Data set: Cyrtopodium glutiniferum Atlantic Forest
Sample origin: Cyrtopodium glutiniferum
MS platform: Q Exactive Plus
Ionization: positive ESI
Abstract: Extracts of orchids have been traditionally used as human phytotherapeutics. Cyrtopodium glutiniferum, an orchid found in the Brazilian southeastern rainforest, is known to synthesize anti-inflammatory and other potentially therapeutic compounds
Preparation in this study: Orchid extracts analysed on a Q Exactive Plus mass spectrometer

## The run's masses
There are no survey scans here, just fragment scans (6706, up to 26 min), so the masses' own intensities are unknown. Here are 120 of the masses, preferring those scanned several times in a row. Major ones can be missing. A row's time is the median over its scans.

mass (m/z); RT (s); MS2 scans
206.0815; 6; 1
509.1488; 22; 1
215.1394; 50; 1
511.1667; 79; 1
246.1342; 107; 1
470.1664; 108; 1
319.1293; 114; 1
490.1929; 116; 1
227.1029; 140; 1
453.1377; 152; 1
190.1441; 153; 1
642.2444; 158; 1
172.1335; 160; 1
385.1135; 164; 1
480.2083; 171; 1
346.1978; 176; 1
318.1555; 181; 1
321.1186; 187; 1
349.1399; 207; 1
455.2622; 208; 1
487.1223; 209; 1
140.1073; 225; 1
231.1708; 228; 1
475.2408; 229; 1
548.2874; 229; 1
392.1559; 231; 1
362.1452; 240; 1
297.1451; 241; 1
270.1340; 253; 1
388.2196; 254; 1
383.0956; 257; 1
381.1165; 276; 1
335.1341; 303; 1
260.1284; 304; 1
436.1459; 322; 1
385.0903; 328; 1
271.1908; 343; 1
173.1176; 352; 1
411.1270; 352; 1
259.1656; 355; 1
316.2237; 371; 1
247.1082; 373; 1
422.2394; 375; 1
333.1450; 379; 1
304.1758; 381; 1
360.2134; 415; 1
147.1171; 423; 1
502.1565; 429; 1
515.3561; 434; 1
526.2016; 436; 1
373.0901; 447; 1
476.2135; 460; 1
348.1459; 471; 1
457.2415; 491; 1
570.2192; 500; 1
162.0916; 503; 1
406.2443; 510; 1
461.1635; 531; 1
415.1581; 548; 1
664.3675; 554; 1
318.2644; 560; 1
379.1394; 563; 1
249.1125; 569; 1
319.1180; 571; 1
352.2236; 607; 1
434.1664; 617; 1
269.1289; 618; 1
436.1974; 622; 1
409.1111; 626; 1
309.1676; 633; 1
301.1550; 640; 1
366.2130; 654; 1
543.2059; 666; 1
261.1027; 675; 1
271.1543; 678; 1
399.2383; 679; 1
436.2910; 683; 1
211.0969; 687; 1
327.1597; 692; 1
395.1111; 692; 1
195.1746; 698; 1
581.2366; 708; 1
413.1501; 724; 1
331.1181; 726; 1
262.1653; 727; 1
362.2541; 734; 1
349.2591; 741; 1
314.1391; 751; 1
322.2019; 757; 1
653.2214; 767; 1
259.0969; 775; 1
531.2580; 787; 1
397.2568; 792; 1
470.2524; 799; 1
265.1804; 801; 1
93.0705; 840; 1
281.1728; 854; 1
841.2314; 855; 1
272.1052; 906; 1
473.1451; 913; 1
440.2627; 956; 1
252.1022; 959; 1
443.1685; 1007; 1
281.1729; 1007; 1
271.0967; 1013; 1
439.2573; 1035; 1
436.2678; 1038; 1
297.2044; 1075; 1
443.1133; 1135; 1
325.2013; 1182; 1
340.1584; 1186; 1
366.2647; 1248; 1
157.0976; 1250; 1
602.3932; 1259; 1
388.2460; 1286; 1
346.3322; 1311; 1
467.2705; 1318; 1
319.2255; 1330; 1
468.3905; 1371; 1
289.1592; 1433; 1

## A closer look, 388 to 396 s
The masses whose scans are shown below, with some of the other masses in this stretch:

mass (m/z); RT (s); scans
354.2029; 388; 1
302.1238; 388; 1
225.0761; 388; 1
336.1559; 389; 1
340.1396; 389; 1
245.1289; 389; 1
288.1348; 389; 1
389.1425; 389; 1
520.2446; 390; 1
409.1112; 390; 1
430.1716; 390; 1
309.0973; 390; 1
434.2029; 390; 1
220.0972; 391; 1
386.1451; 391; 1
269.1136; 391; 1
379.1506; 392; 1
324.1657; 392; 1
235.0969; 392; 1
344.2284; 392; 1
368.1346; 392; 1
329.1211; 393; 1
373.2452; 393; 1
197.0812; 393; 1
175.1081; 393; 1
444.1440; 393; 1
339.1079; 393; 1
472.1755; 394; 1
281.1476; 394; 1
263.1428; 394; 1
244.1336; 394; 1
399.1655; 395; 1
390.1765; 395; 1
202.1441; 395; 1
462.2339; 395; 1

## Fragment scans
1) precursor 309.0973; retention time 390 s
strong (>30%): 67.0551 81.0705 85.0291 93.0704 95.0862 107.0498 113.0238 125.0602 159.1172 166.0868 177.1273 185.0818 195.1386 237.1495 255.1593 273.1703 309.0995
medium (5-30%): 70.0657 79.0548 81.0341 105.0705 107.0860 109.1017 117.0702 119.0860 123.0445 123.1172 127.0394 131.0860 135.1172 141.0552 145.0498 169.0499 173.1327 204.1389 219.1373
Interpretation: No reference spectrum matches. No formula scored well. Fragments with one fitting formula: 141.0552 C7H9O3+, 135.1172 C10H15+, 131.0860 C10H11+, 127.0394 C6H7O3+, 125.0602 C7H9O2+, 123.1172 C9H15+, 123.0445 C7H7O2+, 119.0860 C9H11+, 117.0702 C9H9+, 113.0238 C5H5O3+, 109.1017 C8H13+, 107.0860 C8H11+, 107.0498 C7H7O+, 105.0705 C8H9+, 95.0862 C7H11+, 93.0704 C7H9+, 85.0291 C4H5O2+, 81.0705 C6H9+, 81.0341 C5H5O+, 79.0548 C6H7+, 70.0657 C4H8N+. Possible markers: 70.0657 (proline immonium).

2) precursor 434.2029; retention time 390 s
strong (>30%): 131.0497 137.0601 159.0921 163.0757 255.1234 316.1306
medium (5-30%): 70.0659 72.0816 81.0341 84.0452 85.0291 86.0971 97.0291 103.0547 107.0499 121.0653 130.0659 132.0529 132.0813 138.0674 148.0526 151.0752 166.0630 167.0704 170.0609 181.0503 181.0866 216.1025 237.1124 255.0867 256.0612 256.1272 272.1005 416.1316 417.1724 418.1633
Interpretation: The ion is C19H32NO10+.
Fragment ions:
  81.0341 C5H5O+
  85.0291 C4H5O2+
  97.0291 C5H5O2+
  103.0547 C8H7+
  107.0499 C7H7O+
  121.0653 C8H9O+
  131.0497 C9H7O+
  137.0601 C8H9O2+
  138.0674 C8H10O2+•
  151.0752 C9H11O2+
  163.0757 C10H11O2+
  166.0630 C9H10O3+•
  167.0704 C9H11O3+
  170.0609 C11H8NO+
  181.0503 C9H9O4+
  181.0866 C10H13O3+
  216.1025 C13H14NO2+
  237.1124 C13H17O4+
  255.0867 C12H15O6+
  255.1234 C13H19O5+

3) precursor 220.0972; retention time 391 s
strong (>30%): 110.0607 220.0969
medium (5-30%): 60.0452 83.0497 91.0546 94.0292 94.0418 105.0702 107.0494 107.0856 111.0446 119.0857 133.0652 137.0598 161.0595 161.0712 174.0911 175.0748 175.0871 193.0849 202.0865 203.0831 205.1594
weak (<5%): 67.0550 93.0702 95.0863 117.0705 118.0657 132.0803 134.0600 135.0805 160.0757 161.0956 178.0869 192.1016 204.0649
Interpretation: The ion is C12H14NO3+.
Fragment ions:
  60.0452 C2H6NO+
  67.0550 C5H7+
  83.0497 C5H7O+
  91.0546 C7H7+
  93.0702 C7H9+
  94.0292 C5H4NO+
  94.0418 C6H6O+•
  95.0863 C7H11+
  105.0702 C8H9+
  107.0494 C7H7O+
  107.0856 C8H11+
  110.0607 C6H8NO+
  111.0446 C6H7O2+
  117.0705 C9H9+
  118.0657 C8H8N+
  119.0857 C9H11+
  133.0652 C9H9O+
  134.0600 C8H8NO+
  135.0805 C9H11O+
  137.0598 C8H9O2+
  160.0757 C10H10NO+
  178.0869 C10H12NO2+
  202.0865 C12H12NO2+
  220.0969 precursor

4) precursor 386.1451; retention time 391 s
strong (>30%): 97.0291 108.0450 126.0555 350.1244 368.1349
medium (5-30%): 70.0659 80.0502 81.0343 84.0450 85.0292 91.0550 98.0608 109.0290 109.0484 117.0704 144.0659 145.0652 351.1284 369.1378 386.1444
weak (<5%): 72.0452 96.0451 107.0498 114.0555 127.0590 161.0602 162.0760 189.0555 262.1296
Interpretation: Likely formula C17H23NO9 ([M+H]+, ion C17H24NO9+).
Fragment ions:
  70.0659 C4H8N+
  80.0502 C5H6N+
  81.0343 C5H5O+
  84.0450 C4H6NO+
  85.0292 C4H5O2+
  91.0550 C7H7+
  96.0451 C5H6NO+
  97.0291 C5H5O2+
  98.0608 C5H8NO+
  107.0498 C7H7O+
  108.0450 C6H6NO+
  109.0290 C6H5O2+
  117.0704 C9H9+
  126.0555 C6H8NO2+
  144.0659 C6H10NO3+
  145.0652 C10H9O+
  161.0602 C10H9O2+
  162.0760 C6H12NO4+
  350.1244 C17H20NO7+
  368.1349 C17H22NO8+
  386.1444 precursor

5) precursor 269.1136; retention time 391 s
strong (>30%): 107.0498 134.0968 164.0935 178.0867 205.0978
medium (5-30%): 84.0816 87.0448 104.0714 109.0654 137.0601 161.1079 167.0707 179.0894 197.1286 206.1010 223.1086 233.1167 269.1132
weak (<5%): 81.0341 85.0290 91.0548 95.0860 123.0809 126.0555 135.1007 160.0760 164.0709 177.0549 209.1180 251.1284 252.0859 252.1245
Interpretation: Likely formula C12H16N2O5 ([M+H]+, ion C12H17N2O5+). Class: Carboxylic acids and derivatives. A better scan would help confirm this.
Chance of each structure for C12H16N2O5 [M+H]+:
  0.17 NC(CCCCn1c(C=O)ccc1C(=O)O)C(=O)O (in silico)
  0.83 other
Fragment ions:
  81.0341 C5H5O+
  84.0816 C5H10N+
  87.0448 C4H7O2+
  104.0714 C4H10NO2+
  107.0498 C7H7O+
  109.0654 C7H9O+
  126.0555 C6H8NO2+
  134.0968 C9H12N+
  137.0601 C8H9O2+
  161.1079 C10H13N2+
  164.0709 C9H10NO2+
  164.0935 C6H14NO4+
  167.0707 C9H11O3+
  178.0867 C10H12NO2+
  197.1286 C10H17N2O2+
  205.0978 C11H13N2O2+
  223.1086 C11H15N2O3+
  269.1132 precursor

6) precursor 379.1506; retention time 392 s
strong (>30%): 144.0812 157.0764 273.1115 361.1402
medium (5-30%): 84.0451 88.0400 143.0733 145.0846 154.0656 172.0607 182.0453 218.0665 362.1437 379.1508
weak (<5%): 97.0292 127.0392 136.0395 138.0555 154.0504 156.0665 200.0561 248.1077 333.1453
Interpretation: Likely formula C18H22N2O7 ([M+H]+, ion C18H23N2O7+). Class: Indoles and derivatives.
Chance of each structure for C18H22N2O7 [M+H]+:
  0.06 O=C(CN1Cc2[nH]c3ccccc3c2CC1C(=O)O)C(O)C(O)C(O)CO (in silico)
  0.04 O=C(O)C1Cc2c([nH]c3ccccc23)CN1CC1(O)OC(CO)C(O)C1O (in silico)
  0.90 other
Fragment ions:
  84.0451 C4H6NO+
  88.0400 C3H6NO2+
  136.0395 C7H6NO2+
  144.0812 C10H10N+
  154.0504 C7H8NO3+
  154.0656 C11H8N+
  156.0665 C7H10NO3+
  157.0764 C10H9N2+
  172.0607 C7H10NO4+
  182.0453 C8H8NO4+
  218.0665 C8H12NO6+
  248.1077 C17H14NO+
  379.1508 precursor

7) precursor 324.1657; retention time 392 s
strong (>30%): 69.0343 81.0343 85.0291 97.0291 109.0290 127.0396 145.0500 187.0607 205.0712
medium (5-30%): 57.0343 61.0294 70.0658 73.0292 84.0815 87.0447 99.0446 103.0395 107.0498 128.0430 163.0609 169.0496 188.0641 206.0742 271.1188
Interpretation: Likely formula C13H22O8 ([M+NH4]+, ion C13H26NO8+).
Fragment ions:
  57.0343 C3H5O+
  61.0294 C2H5O2+
  69.0343 C4H5O+
  73.0292 C3H5O2+
  81.0343 C5H5O+
  85.0291 C4H5O2+
  87.0447 C4H7O2+
  97.0291 C5H5O2+
  99.0446 C5H7O2+
  103.0395 C4H7O3+
  107.0498 C7H7O+
  109.0290 C6H5O2+
  127.0396 C6H7O3+
  145.0500 C6H9O4+
  163.0609 C6H11O5+
  169.0496 C8H9O4+
  205.0712 C8H13O6+
  271.1188 C13H19O6+

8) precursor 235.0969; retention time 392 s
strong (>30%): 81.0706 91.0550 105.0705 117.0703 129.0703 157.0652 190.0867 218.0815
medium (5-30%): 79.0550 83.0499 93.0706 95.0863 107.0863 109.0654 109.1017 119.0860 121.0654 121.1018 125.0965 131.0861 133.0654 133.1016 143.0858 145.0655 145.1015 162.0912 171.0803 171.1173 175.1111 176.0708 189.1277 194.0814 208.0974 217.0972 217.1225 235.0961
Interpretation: The ion is C13H15O4+.
Fragment ions:
  79.0550 C6H7+
  81.0706 C6H9+
  83.0499 C5H7O+
  91.0550 C7H7+
  93.0706 C7H9+
  95.0863 C7H11+
  105.0705 C8H9+
  107.0863 C8H11+
  109.0654 C7H9O+
  117.0703 C9H9+
  119.0860 C9H11+
  121.0654 C8H9O+
  121.1018 C9H13+
  129.0703 C10H9+
  131.0861 C10H11+
  133.0654 C9H9O+
  133.1016 C10H13+
  143.0858 C11H11+
  145.0655 C10H9O+
  145.1015 C11H13+
  157.0652 C11H9O+
  235.0961 precursor

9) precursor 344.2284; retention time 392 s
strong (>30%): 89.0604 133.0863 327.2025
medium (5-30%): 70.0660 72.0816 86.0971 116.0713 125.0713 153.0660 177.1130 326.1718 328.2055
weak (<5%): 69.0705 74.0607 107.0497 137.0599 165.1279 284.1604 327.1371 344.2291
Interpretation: The ion is C14H34NO8+. Class: Organooxygen compounds.
Fragment ions:
  69.0705 C5H9+
  89.0604 C4H9O2+
  107.0497 C7H7O+
  133.0863 C6H13O3+
  137.0599 C8H9O2+
  165.1279 C11H17O+
  177.1130 C8H17O4+
  327.2025 C14H31O8+
  344.2291 precursor

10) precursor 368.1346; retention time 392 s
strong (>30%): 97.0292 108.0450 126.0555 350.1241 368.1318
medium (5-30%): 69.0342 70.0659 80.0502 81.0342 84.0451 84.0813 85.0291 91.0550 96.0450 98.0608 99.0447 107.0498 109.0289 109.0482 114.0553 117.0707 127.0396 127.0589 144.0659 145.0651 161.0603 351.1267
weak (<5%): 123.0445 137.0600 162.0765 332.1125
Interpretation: Appears at about the same time as scan 4, and together they fit one molecule, C17H23NO9, as [M+H]+ there and [M+H-H2O]+ here. That would make the ion C17H22NO8+.
Fragment ions:
  69.0342 C4H5O+
  70.0659 C4H8N+
  80.0502 C5H6N+
  81.0342 C5H5O+
  84.0451 C4H6NO+
  84.0813 C5H10N+
  85.0291 C4H5O2+
  91.0550 C7H7+
  96.0450 C5H6NO+
  97.0292 C5H5O2+
  98.0608 C5H8NO+
  99.0447 C5H7O2+
  107.0498 C7H7O+
  108.0450 C6H6NO+
  109.0289 C6H5O2+
  114.0553 C5H8NO2+
  117.0707 C9H9+
  123.0445 C7H7O2+
  126.0555 C6H8NO2+
  127.0396 C6H7O3+
  137.0600 C8H9O2+
  144.0659 C6H10NO3+
  145.0651 C10H9O+
  161.0603 C10H9O2+
  162.0765 C6H12NO4+
  368.1318 precursor

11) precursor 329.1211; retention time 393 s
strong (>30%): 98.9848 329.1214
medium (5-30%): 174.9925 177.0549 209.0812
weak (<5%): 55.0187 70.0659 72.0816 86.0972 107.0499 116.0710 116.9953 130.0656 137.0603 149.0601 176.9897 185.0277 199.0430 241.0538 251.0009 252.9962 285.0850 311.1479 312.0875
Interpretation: Appears at about the same time as scan 7, and together they fit one molecule, C13H22O8, as [M+NH4]+ there and [M+Na]+ here. That would make the ion C13H22NaO8+.
Fragment ions:
  55.0187 C3H3O+
  107.0499 C7H7O+
  149.0601 C9H9O2+
  177.0549 C10H9O3+
  209.0812 C11H13O4+
  329.1214 precursor

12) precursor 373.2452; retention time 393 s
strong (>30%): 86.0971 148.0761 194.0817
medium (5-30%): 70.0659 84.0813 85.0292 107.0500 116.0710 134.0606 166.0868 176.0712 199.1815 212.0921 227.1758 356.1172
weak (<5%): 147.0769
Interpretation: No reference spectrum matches. Formula candidates: C17H33N4O5+, score 0.39. Fragments with one fitting formula: 148.0761 C9H10NO+, 116.0710 C5H10NO2+, 107.0500 C7H7O+, 86.0971 C5H12N+, 85.0292 C4H5O2+, 84.0813 C5H10N+, 70.0659 C4H8N+. Possible markers: 86.0971 (leucine or isoleucine immonium).

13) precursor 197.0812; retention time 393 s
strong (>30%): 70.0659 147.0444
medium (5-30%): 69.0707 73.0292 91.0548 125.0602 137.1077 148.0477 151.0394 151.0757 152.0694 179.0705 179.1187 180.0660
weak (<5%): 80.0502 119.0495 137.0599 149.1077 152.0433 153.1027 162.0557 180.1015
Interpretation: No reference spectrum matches. No formula scored well. Neutral losses: H2O to 179.0705, CH2O2 to 151.0757, C2H6O to 151.0394. Fragments with one fitting formula: 151.0394 C8H7O3+, 125.0602 C7H9O2+, 91.0548 C7H7+, 73.0292 C3H5O2+, 69.0707 C5H9+.

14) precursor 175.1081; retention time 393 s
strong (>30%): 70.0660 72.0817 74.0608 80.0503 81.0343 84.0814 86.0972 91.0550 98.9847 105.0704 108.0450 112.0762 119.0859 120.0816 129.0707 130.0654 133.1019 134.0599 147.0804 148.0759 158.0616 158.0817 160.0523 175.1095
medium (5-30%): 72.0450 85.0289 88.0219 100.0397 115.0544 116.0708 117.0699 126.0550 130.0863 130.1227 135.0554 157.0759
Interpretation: The ion is C7H15N2O3+.

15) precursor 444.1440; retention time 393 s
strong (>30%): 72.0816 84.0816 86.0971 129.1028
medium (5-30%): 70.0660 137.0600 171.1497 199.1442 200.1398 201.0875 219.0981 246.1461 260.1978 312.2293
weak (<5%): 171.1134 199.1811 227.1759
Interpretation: Tentatively COc1cc(CNC(CCC(=O)NC(CS)C(=O)NCC(=O)O)C(=O)O)ccc1O or a related isomer (C18H25N3O8S, [M+H]+). Class: Carboxylic acids and derivatives. A better scan would help confirm this.
Fragment ions:
  70.0660 C4H8N+
  72.0816 C4H10N+
  84.0816 C5H10N+
  86.0971 C5H12N+
  129.1028 C6H13N2O+
  137.0600 C8H9O2+
  171.1134 C8H15N2O2+
  171.1497 C9H19N2O+
  199.1442 C10H19N2O2+
  200.1398 C9H18N3O2+
  201.0875 C8H13N2O4+
  219.0981 C8H15N2O5+
  227.1759 C12H23N2O2+
  246.1461 C10H20N3O4+

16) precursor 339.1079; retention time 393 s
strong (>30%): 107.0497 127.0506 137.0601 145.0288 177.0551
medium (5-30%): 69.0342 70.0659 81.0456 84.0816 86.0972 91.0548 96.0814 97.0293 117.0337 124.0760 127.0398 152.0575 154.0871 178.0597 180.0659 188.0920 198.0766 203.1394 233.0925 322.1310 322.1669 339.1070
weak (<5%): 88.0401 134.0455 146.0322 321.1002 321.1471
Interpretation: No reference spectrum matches. No formula scored well. Neutral losses: C6H10O5 to 177.0551. Fragments with one fitting formula: 154.0871 C8H12NO2+, 127.0506 C5H7N2O2+, 127.0398 C6H7O3+, 124.0760 C7H10NO+, 117.0337 C8H5O+, 107.0497 C7H7O+, 97.0293 C5H5O2+, 96.0814 C6H10N+, 91.0548 C7H7+, 86.0972 C5H12N+, 84.0816 C5H10N+, 81.0456 C4H5N2+, 70.0659 C4H8N+, 69.0342 C4H5O+. Possible markers: 86.0972 (leucine or isoleucine immonium), 70.0659 (proline immonium).

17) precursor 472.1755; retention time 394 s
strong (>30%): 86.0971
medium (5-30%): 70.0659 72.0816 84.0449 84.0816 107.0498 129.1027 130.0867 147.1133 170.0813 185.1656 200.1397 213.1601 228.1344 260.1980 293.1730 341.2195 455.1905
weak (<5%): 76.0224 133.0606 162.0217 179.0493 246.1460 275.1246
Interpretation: Likely formula C20H29N3O8S ([M+H]+, ion C20H30N3O8S+). Class: Carboxylic acids and derivatives. A better scan would help confirm this.
Fragment ions:
  70.0659 C4H8N+
  72.0816 C4H10N+
  84.0449 C4H6NO+
  84.0816 C5H10N+
  86.0971 C5H12N+
  107.0498 C7H7O+
  129.1027 C6H13N2O+
  130.0867 C6H12NO2+
  147.1133 C6H15N2O2+
  170.0813 C8H12NO3+
  185.1656 C10H21N2O+
  200.1397 C9H18N3O2+
  213.1601 C11H21N2O2+
  246.1460 C10H20N3O4+
  260.1980 C12H26N3O3+
  293.1730 C12H25N2O6+

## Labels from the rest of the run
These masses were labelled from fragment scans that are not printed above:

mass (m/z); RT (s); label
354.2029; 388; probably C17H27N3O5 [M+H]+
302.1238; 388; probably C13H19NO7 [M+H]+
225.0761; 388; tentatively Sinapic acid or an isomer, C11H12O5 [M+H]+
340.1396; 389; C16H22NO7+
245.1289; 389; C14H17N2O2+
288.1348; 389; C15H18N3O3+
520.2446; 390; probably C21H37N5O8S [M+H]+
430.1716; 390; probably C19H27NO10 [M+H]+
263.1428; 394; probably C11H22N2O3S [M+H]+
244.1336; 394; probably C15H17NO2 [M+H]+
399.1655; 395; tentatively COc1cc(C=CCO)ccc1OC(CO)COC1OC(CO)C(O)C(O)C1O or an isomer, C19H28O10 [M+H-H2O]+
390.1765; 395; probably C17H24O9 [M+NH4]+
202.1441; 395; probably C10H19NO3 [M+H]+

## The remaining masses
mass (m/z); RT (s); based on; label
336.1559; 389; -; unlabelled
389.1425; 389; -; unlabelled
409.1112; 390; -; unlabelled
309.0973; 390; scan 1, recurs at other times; unlabelled (perhaps background, or a peak's tail)
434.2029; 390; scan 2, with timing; probably [M+NH4]+ of the molecule that gives 399.1655 (tentatively COc1cc(C=CCO)ccc1OC(CO)COC1OC(CO)C(O)C(O)C1O or an isomer)
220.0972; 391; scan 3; C12H14NO3+
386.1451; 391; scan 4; probably C17H23NO9 [M+H]+
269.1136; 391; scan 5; probably C12H16N2O5 [M+H]+
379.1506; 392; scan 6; probably C18H22N2O7 [M+H]+
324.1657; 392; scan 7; probably C13H22O8 [M+NH4]+
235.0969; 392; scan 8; C13H15O4+
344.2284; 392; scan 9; C14H34NO8+
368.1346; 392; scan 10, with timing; probably [M+H-H2O]+ of the molecule that gives 386.1451 (C17H23NO9)
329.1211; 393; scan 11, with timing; probably [M+Na]+ of the molecule that gives 324.1657 (C13H22O8)
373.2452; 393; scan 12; unlabelled
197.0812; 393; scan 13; unlabelled
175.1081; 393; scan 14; probably C7H15N2O3+
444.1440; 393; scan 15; tentatively COc1cc(CNC(CCC(=O)NC(CS)C(=O)NCC(=O)O)C(=O)O)ccc1O or an isomer, C18H25N3O8S [M+H]+
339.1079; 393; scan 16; unlabelled
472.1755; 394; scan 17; probably C20H29N3O8S [M+H]+
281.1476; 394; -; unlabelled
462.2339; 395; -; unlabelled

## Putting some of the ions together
- At 391 s, 2 masses probably come from one molecule, C17H23NO9: 386.1451 [M+H]+ and 368.1346 [M+H-H2O]+.
- At 392 s, 2 masses probably come from one molecule, C13H22O8: 324.1657 [M+NH4]+ and 329.1211 [M+Na]+.
- At 395 s, 2 masses probably come from one molecule, tentatively COc1cc(C=CCO)ccc1OC(CO)COC1OC(CO)C(O)C(O)C1O or an isomer (C19H28O10): 399.1655 [M+H-H2O]+ and 434.2029 [M+NH4]+.